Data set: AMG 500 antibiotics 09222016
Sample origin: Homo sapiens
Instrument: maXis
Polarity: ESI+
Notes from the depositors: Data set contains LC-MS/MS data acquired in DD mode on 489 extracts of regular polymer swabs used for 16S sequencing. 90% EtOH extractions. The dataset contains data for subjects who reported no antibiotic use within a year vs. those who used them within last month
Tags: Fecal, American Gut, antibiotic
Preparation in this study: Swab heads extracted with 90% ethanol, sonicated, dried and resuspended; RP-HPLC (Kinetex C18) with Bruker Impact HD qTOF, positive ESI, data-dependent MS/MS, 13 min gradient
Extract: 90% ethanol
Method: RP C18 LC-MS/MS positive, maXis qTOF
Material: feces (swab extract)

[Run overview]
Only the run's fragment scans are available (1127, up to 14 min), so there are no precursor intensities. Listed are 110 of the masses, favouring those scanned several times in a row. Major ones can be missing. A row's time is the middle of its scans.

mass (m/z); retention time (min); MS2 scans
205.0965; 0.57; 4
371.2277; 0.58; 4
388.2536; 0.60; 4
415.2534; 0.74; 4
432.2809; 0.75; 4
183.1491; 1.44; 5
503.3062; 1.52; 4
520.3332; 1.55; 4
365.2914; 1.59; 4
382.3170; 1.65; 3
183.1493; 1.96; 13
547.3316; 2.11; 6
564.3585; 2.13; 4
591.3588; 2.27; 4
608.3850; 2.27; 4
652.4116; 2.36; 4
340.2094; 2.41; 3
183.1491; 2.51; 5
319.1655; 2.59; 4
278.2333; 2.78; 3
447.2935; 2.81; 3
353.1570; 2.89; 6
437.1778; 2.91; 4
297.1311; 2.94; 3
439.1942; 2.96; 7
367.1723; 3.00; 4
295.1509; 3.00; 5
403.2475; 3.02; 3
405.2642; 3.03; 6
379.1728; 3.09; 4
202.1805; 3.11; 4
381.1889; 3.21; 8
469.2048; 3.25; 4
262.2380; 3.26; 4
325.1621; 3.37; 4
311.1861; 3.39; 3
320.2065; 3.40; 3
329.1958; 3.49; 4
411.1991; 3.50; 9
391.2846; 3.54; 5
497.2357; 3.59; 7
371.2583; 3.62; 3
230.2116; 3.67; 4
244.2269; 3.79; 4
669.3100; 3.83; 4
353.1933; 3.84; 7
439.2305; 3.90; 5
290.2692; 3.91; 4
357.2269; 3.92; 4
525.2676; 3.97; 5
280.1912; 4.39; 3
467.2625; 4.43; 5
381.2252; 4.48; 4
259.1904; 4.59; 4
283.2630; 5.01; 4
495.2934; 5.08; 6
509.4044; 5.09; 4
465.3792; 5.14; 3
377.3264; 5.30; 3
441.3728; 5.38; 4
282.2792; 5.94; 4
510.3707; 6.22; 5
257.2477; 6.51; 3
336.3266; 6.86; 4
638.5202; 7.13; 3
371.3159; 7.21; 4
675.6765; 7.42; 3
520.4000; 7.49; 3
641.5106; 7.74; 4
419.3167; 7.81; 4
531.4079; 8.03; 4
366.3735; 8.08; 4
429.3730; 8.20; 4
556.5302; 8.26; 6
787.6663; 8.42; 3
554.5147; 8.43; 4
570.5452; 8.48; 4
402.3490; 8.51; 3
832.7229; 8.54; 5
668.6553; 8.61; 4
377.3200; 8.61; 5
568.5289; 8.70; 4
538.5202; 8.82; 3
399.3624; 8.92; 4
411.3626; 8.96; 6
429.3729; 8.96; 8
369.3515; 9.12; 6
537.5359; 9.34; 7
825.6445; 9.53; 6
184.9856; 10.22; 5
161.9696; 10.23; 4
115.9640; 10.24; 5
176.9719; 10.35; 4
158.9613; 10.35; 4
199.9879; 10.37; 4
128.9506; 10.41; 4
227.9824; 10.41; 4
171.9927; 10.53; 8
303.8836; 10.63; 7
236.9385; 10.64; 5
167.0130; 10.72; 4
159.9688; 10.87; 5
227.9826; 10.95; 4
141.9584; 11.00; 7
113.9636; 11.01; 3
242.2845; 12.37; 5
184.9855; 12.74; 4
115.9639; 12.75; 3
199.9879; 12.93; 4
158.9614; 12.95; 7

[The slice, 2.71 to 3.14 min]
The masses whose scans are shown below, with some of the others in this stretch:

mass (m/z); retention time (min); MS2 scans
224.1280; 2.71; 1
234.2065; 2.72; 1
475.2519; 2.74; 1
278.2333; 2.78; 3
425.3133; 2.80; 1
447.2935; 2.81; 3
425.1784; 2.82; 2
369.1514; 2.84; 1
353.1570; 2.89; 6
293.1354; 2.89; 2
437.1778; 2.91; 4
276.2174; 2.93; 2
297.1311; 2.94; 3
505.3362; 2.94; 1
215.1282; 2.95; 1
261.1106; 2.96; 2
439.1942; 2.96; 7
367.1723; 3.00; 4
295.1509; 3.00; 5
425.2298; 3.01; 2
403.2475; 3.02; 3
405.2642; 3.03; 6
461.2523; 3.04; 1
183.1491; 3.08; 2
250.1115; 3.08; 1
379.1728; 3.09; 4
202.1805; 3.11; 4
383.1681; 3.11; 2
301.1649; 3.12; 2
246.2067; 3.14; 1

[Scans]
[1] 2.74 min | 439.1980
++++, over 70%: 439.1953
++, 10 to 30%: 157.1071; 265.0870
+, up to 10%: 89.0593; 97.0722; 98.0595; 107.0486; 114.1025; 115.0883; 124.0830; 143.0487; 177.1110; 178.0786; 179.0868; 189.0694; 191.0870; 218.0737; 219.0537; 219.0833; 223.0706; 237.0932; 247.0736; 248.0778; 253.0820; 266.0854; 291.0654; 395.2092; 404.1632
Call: Losses from the precursor: CO2 to 395.2092. Tentative composition C23H27N4O5+.
Chance of each structure for C23H26N4O5 [M+H]+:
- NC(N)=NCCCCNC(=O)C1c2cc(C=CC(=O)O)ccc2OC1c1ccc(O)cc1, p=15%
- NC(N)=NCCCCNC(=O)C=Cc1ccc2c(c1)C(C(=O)O)C(c1ccc(O)cc1)O2, p=7%
- NC(N)=NCCCCNC(=CC=O)c1ccc2c(c1)C(C(=O)O)C(c1ccc(O)cc1)O2, p=4%
- none of these, p=74%

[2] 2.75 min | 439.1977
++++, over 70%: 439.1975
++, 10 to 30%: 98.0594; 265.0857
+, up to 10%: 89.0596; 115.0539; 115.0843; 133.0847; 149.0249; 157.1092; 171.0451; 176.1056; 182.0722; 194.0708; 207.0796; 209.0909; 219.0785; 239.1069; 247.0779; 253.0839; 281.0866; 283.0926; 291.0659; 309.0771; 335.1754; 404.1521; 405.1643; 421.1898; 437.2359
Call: Tentative composition C23H27N4O5+.

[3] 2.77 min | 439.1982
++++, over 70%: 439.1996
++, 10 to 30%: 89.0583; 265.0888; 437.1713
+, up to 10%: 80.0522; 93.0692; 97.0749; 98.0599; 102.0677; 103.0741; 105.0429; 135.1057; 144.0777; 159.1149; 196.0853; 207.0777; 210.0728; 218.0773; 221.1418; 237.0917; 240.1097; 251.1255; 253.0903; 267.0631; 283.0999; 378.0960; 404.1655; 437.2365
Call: By mass alone: 93.0692 C7H9+.

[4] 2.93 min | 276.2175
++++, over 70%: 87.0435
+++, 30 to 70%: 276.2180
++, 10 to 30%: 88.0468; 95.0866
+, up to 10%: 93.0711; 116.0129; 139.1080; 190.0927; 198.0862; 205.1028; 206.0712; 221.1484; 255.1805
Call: Tentative composition C14H30NO4+. A better scan would help confirm this.

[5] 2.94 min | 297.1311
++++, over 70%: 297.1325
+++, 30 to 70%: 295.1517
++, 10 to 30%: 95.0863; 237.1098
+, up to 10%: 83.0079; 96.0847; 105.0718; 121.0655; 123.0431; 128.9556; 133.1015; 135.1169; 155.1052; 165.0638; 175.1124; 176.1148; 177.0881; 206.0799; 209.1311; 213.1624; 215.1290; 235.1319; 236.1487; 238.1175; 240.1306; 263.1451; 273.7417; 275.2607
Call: Losses from the precursor: C2H4O2 to 237.1098. The ion is C13H22NaO6+. A better scan would help confirm this.

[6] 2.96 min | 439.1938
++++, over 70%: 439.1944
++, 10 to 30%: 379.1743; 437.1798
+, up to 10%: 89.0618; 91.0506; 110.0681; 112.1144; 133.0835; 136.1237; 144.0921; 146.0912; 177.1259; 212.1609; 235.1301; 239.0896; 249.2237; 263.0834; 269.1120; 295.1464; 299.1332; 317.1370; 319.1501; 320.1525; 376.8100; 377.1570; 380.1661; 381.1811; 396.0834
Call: Tentative composition C20H32NaO9+.

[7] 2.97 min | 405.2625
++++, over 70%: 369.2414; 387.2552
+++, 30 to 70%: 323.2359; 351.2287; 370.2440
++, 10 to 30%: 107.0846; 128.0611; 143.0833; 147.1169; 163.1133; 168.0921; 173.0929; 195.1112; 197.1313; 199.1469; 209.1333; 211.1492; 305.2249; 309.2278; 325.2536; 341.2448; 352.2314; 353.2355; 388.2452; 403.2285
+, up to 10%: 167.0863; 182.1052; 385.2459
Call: Losses from the precursor: 2 H2O to 369.2414, CH2O2 + H2O to 341.2448. Ion C24H37O5+, likely [M+H]+ of C24H36O5; structure open.

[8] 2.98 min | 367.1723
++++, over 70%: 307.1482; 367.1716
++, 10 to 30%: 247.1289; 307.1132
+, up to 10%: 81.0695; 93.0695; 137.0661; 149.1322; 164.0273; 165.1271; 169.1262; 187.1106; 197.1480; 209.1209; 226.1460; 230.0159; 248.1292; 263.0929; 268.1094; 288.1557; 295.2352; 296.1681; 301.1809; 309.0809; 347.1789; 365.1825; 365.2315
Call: Tentative composition C17H28NaO7+. A better scan would help confirm this.

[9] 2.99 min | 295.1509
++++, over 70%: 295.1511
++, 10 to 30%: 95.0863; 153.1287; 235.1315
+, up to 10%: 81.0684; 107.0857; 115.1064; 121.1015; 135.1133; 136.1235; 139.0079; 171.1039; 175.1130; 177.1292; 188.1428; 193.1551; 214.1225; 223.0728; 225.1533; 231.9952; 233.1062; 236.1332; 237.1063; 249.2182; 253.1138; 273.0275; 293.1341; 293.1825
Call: The ion is C14H24NaO5+. A better scan would help confirm this.

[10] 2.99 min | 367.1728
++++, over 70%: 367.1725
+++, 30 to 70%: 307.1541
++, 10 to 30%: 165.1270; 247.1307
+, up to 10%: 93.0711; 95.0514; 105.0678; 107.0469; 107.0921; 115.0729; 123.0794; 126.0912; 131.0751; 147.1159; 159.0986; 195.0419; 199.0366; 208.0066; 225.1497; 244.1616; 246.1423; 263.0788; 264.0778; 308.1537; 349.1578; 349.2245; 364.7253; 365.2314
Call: Tentative composition C17H28NaO7+.

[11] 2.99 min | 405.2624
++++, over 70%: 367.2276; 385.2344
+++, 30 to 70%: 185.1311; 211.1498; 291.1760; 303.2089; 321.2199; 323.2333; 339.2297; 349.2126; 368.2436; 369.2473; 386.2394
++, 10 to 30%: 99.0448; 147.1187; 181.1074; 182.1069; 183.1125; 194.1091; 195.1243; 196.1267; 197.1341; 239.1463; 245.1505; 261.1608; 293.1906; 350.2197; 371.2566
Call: Ion C24H37O5+, likely [M+H]+ of C24H36O5; structure open.

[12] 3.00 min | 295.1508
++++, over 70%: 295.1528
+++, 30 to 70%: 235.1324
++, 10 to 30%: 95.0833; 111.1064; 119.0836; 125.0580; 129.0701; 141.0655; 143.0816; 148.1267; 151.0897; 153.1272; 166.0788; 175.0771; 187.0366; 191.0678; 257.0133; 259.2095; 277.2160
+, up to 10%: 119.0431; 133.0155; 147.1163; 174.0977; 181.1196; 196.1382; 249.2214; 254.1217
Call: The ion is C14H24NaO5+. A better scan would help confirm this.

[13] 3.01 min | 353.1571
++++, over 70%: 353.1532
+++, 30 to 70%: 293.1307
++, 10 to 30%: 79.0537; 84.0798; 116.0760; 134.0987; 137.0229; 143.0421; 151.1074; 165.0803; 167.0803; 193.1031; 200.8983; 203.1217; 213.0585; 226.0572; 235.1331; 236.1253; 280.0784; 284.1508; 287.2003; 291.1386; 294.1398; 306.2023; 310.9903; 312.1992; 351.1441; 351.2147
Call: By mass alone: 151.1074 C5H15N2O3+, 84.0798 C5H10N+, 79.0537 C6H7+.

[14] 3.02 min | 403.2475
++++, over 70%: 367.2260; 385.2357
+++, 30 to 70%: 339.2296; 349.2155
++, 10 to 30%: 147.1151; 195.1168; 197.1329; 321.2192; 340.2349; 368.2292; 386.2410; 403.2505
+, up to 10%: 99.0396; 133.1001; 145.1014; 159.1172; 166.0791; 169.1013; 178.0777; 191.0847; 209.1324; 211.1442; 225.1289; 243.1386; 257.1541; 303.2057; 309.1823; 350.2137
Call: [M+H]+, C24H34O5, C(CC(C)C1CCC2C3C(=O)CC4CC(=O)CCC4(C)C3CC(=O)C12C)C(=O)O, Dehydrocholic acid [level 2]. Compound class: Steroids and steroid derivatives.

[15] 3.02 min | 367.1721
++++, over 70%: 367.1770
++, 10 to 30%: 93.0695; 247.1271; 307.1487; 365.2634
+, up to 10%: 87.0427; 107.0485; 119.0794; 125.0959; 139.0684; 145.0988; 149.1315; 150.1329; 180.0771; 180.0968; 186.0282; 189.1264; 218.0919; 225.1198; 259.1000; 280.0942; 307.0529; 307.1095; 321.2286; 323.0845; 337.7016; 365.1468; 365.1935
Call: By mass alone: 149.1315 C11H17+, 93.0695 C7H9+.

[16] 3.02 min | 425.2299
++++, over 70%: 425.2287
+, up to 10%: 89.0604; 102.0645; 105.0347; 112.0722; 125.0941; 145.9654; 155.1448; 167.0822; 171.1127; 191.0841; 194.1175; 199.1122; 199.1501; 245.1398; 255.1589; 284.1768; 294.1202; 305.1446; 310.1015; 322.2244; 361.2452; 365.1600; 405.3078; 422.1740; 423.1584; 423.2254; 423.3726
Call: Appears at about the same time as scan 14, and together they fit one molecule, C24H34O5, as [M+H]+ there and [M+Na]+ here. So this ion is probably C24H34NaO5+.

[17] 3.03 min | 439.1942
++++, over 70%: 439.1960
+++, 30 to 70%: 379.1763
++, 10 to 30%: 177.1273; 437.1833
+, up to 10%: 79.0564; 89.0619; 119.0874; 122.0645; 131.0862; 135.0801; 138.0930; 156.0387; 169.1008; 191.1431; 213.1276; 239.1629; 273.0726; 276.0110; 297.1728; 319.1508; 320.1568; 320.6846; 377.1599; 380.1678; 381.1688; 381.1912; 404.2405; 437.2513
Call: Tentative composition C20H32NaO9+. A better scan would help confirm this.

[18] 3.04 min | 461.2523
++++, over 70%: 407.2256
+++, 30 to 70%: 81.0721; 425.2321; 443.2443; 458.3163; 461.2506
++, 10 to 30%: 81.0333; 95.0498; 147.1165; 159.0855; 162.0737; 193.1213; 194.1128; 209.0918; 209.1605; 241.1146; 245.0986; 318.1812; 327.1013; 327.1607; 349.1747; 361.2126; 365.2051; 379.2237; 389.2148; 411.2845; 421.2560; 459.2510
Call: Losses from the precursor: 2 H2O to 425.2321. Tentative composition C26H37O7+.

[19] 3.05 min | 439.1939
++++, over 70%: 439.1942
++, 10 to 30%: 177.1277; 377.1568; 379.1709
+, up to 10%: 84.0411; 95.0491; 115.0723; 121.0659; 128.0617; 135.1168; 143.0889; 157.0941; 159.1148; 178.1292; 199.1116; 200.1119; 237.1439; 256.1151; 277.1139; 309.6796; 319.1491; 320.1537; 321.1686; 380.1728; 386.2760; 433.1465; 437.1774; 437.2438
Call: Losses from the precursor: C2H4O2 to 379.1709. Tentative composition C20H32NaO9+.

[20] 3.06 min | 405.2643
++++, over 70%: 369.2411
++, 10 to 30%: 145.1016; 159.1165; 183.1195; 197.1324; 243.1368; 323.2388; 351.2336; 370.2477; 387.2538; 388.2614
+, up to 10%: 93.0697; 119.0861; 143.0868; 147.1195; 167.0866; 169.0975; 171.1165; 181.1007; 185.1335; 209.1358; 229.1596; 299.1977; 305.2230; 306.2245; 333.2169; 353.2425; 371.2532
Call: Losses from the precursor: H2O to 387.2538, 3 H2O to 351.2336. Ion C24H37O5+, likely [M+H]+ of C24H36O5; structure open. Class: Steroids and steroid derivatives.
Chance of each structure for C24H36O5 [M+H]+:
- 7beta-hydroxy-3,12-dioxo-5beta-cholan-24-oate, CC(CCC(=O)O)C1CCC2C3C(O)CC4CC(=O)CCC4(C)C3CC(=O)C12C, p=19%
- 3alpha-Hydroxy-1,7-dioxo-5beta-cholan-24-oic Acid, CC(CCC(=O)O)C1CCC2C3C(=O)CC4CC(O)CC(=O)C4(C)C3CCC12C, p=5%
- 6,7-diketolithocholic acid, CC(CCC(=O)O)C1CCC2C3C(=O)C(=O)C4CC(O)CCC4(C)C3CCC12C, p=5%
- 2beta,3beta-Dihydroxy-6-oxo-5alpha-chol-7-en-24-oic acid, CC(CCC(=O)O)C1CCC2C3=CC(=O)C4CC(O)C(O)CC4(C)C3CCC21C, p=3%
- none of these, p=68%

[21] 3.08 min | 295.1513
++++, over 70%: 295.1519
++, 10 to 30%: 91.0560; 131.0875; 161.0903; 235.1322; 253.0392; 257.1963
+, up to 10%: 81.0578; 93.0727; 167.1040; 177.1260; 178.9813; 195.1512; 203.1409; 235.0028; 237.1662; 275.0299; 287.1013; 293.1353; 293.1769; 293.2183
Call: Tentative composition C14H24NaO5+. A better scan would help confirm this.

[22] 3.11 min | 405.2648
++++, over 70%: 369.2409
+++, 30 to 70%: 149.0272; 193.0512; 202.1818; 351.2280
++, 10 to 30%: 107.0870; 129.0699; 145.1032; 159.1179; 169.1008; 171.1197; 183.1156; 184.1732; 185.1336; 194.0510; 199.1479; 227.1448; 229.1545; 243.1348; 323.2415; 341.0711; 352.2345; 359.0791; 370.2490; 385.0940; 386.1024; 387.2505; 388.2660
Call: The ion is C24H37O5+. Some main peaks are unassigned, so the spectrum may be mixed.

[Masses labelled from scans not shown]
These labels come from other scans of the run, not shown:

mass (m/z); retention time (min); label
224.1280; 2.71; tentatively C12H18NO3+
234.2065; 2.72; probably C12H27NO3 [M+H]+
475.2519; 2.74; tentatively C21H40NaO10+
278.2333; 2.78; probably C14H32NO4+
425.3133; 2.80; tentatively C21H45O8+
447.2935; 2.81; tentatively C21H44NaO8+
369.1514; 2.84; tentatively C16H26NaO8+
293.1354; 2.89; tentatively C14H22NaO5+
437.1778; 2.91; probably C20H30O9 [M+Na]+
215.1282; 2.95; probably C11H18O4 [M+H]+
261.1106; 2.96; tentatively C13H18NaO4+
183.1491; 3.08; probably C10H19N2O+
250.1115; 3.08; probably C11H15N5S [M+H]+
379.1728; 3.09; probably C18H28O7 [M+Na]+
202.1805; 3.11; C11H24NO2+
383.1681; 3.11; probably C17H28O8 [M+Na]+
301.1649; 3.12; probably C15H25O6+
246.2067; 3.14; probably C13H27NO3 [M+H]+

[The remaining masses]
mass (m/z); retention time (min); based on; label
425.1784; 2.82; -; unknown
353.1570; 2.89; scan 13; unknown
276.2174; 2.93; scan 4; tentatively C14H30NO4+
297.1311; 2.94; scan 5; probably C13H22NaO6+
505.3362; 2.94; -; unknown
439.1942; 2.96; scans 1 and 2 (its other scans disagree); tentatively C23H27N4O5+
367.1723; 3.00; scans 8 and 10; tentatively C17H28NaO7+
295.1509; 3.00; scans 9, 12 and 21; probably C14H24NaO5+
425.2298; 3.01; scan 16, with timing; probably [M+Na]+ of the molecule that gives 403.2475 (putatively Dehydrocholic acid)
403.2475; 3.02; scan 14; putatively Dehydrocholic acid, C24H34O5 [M+H]+
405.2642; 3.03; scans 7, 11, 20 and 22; probably C24H36O5 [M+H]+
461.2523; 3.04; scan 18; tentatively C26H37O7+

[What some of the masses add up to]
- At 3.02 min, 2 masses probably come from one molecule, putatively Dehydrocholic acid (C24H34O5): 403.2475 [M+H]+ and 425.2298 [M+Na]+.